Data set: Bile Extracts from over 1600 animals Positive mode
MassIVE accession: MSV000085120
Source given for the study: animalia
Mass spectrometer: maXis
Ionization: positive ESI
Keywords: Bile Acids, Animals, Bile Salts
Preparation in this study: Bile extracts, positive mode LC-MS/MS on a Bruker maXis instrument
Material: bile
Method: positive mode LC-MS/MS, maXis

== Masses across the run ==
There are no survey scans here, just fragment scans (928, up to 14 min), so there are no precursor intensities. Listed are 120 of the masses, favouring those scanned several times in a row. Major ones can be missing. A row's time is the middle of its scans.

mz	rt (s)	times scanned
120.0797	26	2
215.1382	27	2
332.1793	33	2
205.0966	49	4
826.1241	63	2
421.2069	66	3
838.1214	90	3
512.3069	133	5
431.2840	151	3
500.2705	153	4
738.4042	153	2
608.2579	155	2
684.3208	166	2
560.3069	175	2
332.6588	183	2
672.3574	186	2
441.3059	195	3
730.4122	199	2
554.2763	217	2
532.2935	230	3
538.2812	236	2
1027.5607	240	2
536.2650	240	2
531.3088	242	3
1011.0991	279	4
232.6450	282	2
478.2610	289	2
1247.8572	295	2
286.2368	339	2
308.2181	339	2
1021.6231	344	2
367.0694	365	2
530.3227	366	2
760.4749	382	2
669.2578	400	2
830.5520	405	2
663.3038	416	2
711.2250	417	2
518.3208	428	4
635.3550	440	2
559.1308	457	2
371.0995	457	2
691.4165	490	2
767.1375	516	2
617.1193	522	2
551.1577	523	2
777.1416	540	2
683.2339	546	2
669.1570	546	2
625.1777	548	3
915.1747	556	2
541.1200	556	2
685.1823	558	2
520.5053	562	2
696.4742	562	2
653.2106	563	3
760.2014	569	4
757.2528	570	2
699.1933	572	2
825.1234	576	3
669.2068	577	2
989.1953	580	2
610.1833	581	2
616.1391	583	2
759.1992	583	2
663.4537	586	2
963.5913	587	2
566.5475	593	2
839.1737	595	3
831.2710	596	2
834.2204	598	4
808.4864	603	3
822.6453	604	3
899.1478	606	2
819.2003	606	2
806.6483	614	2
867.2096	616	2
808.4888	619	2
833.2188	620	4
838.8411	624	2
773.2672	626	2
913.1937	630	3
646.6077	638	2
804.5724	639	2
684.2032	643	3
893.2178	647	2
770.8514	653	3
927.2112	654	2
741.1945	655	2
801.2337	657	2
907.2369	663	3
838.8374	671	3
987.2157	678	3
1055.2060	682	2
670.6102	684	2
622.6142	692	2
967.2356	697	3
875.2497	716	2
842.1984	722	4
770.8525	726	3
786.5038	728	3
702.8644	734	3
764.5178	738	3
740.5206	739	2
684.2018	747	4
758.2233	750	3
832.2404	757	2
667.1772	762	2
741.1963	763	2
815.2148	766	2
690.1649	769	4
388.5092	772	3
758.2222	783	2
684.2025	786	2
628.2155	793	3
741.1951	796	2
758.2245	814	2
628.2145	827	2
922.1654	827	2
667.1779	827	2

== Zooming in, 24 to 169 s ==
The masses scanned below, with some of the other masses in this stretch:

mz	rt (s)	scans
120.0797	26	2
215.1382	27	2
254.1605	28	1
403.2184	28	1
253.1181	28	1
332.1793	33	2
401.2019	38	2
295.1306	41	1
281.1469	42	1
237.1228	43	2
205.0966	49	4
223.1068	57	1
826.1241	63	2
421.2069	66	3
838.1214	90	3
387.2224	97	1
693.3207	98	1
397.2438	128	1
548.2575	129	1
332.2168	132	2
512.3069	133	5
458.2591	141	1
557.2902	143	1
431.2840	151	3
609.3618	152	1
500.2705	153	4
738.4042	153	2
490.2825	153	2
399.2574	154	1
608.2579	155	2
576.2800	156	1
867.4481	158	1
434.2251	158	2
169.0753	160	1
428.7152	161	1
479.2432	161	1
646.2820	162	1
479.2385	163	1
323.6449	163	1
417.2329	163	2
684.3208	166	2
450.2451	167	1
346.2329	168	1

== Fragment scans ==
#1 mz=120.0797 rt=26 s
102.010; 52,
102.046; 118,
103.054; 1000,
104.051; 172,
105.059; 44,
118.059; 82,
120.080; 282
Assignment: Composition C8H10N+; not identified further.
Assigned peaks: m/z 102.046 C8H6+•; m/z 103.054 C8H7+ (loss of NH3); m/z 120.080 C8H10N+ (precursor)

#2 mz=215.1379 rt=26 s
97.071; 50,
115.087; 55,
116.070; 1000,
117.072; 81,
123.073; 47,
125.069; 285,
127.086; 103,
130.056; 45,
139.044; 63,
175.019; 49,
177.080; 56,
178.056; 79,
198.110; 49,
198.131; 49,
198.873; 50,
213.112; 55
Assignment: Likely formula C10H18N2O3 ([M+H]+, ion C10H19N2O3+).
Assigned peaks: m/z 115.087 C5H11N2O+; m/z 116.070 C5H10NO2+ (loss of C5H9NO); m/z 125.069 C6H9N2O+ (loss of C4H10O2); m/z 127.086 C6H11N2O+ (loss of C4H8O2)

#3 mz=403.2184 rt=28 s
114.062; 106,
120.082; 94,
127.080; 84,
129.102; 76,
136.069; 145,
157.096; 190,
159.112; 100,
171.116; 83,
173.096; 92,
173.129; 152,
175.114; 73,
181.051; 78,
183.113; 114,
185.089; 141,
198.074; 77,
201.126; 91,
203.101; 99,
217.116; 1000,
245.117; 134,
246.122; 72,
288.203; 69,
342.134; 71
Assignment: By mass alone: 171.116 C13H15+, 129.102 C6H13N2O+. No formula scored well. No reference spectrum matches.

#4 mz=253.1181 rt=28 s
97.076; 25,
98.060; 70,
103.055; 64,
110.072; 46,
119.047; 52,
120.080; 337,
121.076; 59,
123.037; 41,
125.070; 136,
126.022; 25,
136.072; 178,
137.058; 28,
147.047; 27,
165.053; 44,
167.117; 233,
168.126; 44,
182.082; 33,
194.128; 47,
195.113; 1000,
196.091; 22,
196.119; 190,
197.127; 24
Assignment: Ion formula probably C12H17N2O4+.
Candidates for C12H16N2O4 [M+H]+, with the chance of each: CC(N)C(=O)NC(Cc1ccc(O)cc1)C(=O)O, p=0.10; none of these, p=0.90
Assigned peaks: m/z 98.060 C5H8NO+; m/z 120.080 C8H10N+; m/z 121.076 C7H9N2+; m/z 125.070 C6H9N2O+; m/z 165.053 C9H9O3+ (loss of C3H8N2O); m/z 167.117 C9H15N2O+ (loss of C3H2O3); m/z 195.113 C10H15N2O2+ (loss of C2H2O2); m/z 196.119 C10H16N2O2+•

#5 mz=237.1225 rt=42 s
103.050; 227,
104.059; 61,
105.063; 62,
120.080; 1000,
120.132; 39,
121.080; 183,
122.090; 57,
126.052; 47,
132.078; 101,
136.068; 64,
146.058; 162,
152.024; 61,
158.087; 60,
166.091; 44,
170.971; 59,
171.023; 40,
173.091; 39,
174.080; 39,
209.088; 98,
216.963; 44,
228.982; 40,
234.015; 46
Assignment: Likely formula C12H16N2O3 ([M+H]+, ion C12H17N2O3+).
Assigned peaks: m/z 103.050 C3H7N2O2+; m/z 120.080 C8H10N+

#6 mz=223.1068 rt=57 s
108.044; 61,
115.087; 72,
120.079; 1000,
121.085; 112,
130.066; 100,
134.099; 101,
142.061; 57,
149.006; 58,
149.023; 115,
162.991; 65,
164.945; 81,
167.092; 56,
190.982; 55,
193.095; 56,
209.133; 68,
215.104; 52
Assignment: Composition C11H15N2O3+; not identified further. A better scan would help confirm this.

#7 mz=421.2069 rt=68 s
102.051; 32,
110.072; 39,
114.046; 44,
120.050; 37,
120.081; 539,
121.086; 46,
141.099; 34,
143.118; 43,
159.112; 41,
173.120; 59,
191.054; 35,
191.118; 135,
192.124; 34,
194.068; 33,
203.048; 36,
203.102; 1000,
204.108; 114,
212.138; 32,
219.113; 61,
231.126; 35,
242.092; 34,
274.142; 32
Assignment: Ion formula probably C20H29N4O6+.
Assigned peaks: m/z 143.118 C7H15N2O+; m/z 159.112 C7H15N2O2+; m/z 191.118 C11H15N2O+; m/z 203.102 C8H15N2O4+; m/z 219.113 C12H15N2O2+

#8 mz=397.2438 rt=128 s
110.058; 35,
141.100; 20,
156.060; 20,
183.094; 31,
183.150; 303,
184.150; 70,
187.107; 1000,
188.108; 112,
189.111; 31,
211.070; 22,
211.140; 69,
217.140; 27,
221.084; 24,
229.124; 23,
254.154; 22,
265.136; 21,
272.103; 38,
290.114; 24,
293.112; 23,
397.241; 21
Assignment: Ion formula probably C19H33N4O5+.
Candidates for C19H32N4O5 [M+H]+, with the chance of each: CCC(C)C(NC(=O)C1CCCN1)C(=O)N1CCCC1C(=O)NC(C)C(=O)O (in silico), p=0.08; CC(C)CC(NC(=O)C1CCCN1)C(=O)N1CCCC1C(=O)NC(C)C(=O)O (in silico), p=0.03; none of these, p=0.89
Assigned peaks: m/z 187.107 C8H15N2O3+; m/z 211.140 C6H19N4O4+; m/z 397.241 C19H33N4O5+ (precursor)

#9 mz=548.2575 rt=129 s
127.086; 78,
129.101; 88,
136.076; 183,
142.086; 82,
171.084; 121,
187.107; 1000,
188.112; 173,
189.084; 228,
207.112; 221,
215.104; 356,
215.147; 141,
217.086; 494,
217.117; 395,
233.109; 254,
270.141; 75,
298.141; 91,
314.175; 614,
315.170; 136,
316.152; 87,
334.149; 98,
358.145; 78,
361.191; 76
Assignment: By mass alone: 142.086 C7H12NO2+, 136.076 C8H10NO+. No formula scored well. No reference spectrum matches.

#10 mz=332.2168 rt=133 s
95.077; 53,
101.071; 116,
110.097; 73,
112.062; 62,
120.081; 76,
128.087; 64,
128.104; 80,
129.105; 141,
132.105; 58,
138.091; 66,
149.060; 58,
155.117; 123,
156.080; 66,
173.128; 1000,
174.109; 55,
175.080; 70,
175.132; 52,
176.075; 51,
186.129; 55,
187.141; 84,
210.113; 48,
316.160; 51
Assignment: Likely formula C15H29N3O5 ([M+H]+, ion C15H30N3O5+).
Candidates for C15H29N3O5 [M+H]+, with the chance of each: Ser-Ile-Ile, CCC(C)C(NC(=O)C(NC(=O)C(N)CO)C(C)CC)C(=O)O, p=0.16; Thr-Val-Leu, CC(C)CC(NC(=O)C(NC(=O)C(N)C(C)O)C(C)C)C(=O)O, p=0.15; Ser-Leu-Leu, CC(C)CC(NC(=O)C(CC(C)C)NC(=O)C(N)CO)C(=O)O, p=0.09; Ser-Ile-Leu, CCC(C)C(NC(=O)C(N)CO)C(=O)NC(CC(C)C)C(=O)O, p=0.06; Ser-Leu-Ile, CCC(C)C(NC(=O)C(CC(C)C)NC(=O)C(N)CO)C(=O)O, p=0.06; none of these, p=0.48
Assigned peaks: m/z 101.071 C4H9N2O+; m/z 110.097 C7H12N+; m/z 120.081 C8H10N+; m/z 138.091 C8H12NO+; m/z 149.060 C9H9O2+; m/z 155.117 C8H15N2O+; m/z 156.080 C11H10N+; m/z 173.128 C8H17N2O2+

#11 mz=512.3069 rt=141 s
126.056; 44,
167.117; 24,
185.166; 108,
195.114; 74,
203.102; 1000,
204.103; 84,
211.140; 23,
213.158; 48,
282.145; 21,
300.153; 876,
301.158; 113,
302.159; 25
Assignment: Likely formula C24H41N5O7 ([M+H]+, ion C24H42N5O7+).
Candidates for C24H41N5O7 [M+H]+, with the chance of each: CC(C)CC(N)C(=O)NC(C(=O)N1CCCC1C(=O)N1CCCC1C(=O)NC(CO)C(=O)O)C(C)C (in silico), p=0.07; CCC(C)C(N)C(=O)NC(C(=O)N1CCCC1C(=O)N1CCCC1C(=O)NC(CO)C(=O)O)C(C)C (in silico), p=0.07; CCC(C)C(NC(=O)C(N)C(C)C)C(=O)N1CCCC1C(=O)N1CCCC1C(=O)NC(CO)C(=O)O (in silico), p=0.03; none of these, p=0.83
Assigned peaks: m/z 203.102 C8H15N2O4+; m/z 213.158 C11H21N2O2+; m/z 300.153 C13H22N3O5+

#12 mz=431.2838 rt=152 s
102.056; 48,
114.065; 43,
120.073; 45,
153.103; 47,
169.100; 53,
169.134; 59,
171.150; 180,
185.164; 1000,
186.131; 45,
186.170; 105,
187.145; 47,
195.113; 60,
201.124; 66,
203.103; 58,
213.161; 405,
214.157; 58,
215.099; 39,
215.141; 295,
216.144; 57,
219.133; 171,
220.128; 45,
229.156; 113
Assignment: By mass alone: 169.134 C9H17N2O+, 169.100 C13H13+. No formula scored well. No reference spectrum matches.

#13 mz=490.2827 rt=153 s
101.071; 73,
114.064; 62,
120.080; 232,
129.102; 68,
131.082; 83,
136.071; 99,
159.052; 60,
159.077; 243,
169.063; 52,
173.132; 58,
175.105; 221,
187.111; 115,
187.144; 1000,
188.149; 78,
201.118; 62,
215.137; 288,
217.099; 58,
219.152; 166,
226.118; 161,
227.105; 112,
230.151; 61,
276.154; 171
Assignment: By mass alone: 173.132 C13H17+, 129.102 C6H13N2O+, 120.080 C8H10N+, 101.071 C4H9N2O+. No formula scored well. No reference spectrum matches.

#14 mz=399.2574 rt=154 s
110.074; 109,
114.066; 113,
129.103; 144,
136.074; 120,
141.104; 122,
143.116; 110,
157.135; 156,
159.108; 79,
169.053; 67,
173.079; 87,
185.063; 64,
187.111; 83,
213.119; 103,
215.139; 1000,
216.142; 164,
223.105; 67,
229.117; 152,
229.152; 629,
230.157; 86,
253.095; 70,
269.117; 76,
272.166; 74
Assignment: Ion formula probably C19H35N4O5+. This spectrum alone may not be enough to confirm it.
Assigned peaks: m/z 114.066 C4H8N3O+; m/z 136.074 C8H10NO+; m/z 143.116 C7H15N2O+; m/z 173.079 C8H13O4+; m/z 187.111 C13H15O+; m/z 213.119 C5H17N4O5+; m/z 215.139 C10H19N2O3+; m/z 223.105 C11H15N2O3+; m/z 229.117 C10H17N2O4+; m/z 229.152 C11H21N2O3+

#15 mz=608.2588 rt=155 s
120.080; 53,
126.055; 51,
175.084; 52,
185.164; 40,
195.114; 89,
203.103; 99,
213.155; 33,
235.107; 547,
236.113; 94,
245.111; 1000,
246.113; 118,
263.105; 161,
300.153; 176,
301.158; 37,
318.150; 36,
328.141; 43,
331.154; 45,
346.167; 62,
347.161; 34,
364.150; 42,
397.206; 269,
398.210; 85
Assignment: By mass alone: 126.055 C6H8NO2+, 120.080 C8H10N+. No formula scored well. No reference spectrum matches.

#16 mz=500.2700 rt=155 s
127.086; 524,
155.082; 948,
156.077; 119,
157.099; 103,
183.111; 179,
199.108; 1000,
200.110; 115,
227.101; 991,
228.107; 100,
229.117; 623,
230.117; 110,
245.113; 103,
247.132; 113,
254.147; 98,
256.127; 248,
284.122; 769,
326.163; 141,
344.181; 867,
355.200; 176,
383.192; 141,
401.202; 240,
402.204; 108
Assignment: Likely formula C22H37N5O8 ([M+H]+, ion C22H38N5O8+).
Candidates for C22H37N5O8 [M+H]+, with the chance of each: CC(C)C(N)C(=O)NCC(=O)N1CCCC1C(=O)NC(CCC(=O)O)C(=O)NC(C(=O)O)C(C)C (in silico), p=0.18; none of these, p=0.82
Assigned peaks: m/z 127.086 C6H11N2O+; m/z 155.082 C7H11N2O2+; m/z 183.111 C7H13N5O+•; m/z 199.108 C9H15N2O3+; m/z 227.101 C10H15N2O4+; m/z 229.117 C10H17N2O4+; m/z 230.117 C14H16NO2+; m/z 245.113 C10H17N2O5+; m/z 247.132 C15H19O3+; m/z 254.147 C12H20N3O3+; m/z 256.127 C11H18N3O4+; m/z 284.122 C12H18N3O5+; m/z 326.163 C19H22N2O3+•; m/z 344.181 C15H26N3O6+; m/z 355.200 C21H27N2O3+; m/z 383.192 C17H27N4O6+

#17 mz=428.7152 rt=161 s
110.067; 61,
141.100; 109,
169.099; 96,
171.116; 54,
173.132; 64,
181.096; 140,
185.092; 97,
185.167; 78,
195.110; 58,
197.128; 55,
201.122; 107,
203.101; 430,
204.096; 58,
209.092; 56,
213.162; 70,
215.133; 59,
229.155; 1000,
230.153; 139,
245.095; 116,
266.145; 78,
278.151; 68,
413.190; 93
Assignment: By mass alone: 173.132 C13H17+, 171.116 C13H15+. No formula scored well. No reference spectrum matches.

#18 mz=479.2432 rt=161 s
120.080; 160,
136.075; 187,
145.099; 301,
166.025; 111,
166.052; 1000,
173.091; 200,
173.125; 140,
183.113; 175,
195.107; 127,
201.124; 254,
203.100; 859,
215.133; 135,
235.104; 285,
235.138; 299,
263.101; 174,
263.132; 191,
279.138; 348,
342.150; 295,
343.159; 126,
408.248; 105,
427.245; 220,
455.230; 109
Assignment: By mass alone: 120.080 C8H10N+. No formula scored well. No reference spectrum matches.

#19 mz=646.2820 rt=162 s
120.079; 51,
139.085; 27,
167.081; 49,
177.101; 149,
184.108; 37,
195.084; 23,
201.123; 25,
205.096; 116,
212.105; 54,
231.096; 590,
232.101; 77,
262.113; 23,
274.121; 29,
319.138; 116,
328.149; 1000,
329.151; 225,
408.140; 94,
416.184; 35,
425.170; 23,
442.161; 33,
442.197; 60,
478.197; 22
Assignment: Ion formula probably C29H40N7O10+.
Candidates for C29H39N7O10 [M+H]+, with the chance of each: NCC(=O)NC(CC(N)=O)C(=O)NC(Cc1ccccc1)C(=O)N1CCCC1C(=O)N1CCCC1C(=O)NC(CC(=O)O)C(=O)O (in silico), p=0.12; none of these, p=0.88
Assigned peaks: m/z 120.079 C8H10N+; m/z 167.081 C8H11N2O2+; m/z 177.101 C10H13N2O+; m/z 205.096 C11H13N2O2+; m/z 212.105 C14H14NO+

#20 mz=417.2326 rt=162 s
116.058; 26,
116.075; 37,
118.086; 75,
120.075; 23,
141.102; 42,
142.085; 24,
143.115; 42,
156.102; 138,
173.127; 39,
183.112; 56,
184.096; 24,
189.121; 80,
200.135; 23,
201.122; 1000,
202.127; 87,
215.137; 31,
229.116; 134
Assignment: Ion formula probably C18H33N4O7+.
Assigned peaks: m/z 118.086 C5H12NO2+; m/z 141.102 C7H13N2O+; m/z 156.102 C8H14NO2+; m/z 183.112 C9H15N2O2+; m/z 189.121 C8H17N2O3+; m/z 201.122 C9H17N2O3+; m/z 229.116 C10H17N2O4+

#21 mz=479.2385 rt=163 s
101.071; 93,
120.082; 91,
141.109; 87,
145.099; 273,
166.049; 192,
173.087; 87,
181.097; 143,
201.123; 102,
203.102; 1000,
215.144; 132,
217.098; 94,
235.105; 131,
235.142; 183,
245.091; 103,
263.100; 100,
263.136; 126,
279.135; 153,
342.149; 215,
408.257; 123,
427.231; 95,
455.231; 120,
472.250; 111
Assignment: By mass alone: 101.071 C4H9N2O+. No formula scored well. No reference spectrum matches.

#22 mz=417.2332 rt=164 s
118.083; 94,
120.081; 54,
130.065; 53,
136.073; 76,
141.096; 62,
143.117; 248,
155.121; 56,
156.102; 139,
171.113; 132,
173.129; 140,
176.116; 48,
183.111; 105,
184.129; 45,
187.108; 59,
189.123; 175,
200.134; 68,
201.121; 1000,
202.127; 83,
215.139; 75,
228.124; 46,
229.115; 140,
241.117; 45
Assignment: By mass alone: 143.117 C7H15N2O+, 130.065 C9H8N+, 120.081 C8H10N+. No formula scored well. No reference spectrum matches.

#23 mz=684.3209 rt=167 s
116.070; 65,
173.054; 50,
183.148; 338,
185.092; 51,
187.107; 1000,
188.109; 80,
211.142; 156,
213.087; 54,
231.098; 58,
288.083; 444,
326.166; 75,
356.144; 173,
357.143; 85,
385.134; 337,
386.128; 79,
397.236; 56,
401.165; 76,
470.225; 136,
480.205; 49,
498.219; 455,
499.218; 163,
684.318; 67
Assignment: By mass alone: 173.054 C6H9N2O4+, 116.070 C5H10NO2+. No formula scored well. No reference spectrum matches.

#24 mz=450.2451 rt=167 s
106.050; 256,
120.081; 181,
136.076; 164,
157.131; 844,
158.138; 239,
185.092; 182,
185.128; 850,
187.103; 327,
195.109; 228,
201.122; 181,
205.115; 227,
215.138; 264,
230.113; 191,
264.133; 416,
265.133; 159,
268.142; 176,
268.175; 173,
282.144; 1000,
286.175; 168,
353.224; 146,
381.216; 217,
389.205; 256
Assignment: By mass alone: 136.076 C8H10NO+, 120.081 C8H10N+, 106.050 C3H8NO3+. No formula scored well. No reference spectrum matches.

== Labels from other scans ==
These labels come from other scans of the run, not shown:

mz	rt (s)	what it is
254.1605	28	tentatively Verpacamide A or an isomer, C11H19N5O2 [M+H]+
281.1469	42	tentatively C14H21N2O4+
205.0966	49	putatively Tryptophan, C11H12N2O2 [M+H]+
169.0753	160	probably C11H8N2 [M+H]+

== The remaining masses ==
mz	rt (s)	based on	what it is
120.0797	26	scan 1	C8H10N+
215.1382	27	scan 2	probably C10H18N2O3 [M+H]+
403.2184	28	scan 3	unknown
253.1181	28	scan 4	tentatively C12H17N2O4+
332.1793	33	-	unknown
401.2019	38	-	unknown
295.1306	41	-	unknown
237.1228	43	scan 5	probably C12H16N2O3 [M+H]+
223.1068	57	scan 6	probably C11H15N2O3+
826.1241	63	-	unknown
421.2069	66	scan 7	tentatively C20H29N4O6+
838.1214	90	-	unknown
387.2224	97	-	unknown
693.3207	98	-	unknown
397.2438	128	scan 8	tentatively C19H33N4O5+
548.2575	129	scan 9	unknown
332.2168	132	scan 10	probably C15H29N3O5 [M+H]+
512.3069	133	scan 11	probably C24H41N5O7 [M+H]+
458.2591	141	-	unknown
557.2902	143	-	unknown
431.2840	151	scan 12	unknown
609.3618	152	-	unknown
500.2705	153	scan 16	probably C22H37N5O8 [M+H]+
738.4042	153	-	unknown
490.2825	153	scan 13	unknown
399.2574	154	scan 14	tentatively C19H35N4O5+
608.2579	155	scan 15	unknown
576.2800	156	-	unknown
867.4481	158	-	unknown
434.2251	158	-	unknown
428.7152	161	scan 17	unknown
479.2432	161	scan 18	unknown
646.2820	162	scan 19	tentatively C29H40N7O10+
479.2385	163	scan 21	unknown
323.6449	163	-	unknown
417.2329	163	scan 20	tentatively C18H33N4O7+
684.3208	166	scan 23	unknown
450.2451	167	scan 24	unknown
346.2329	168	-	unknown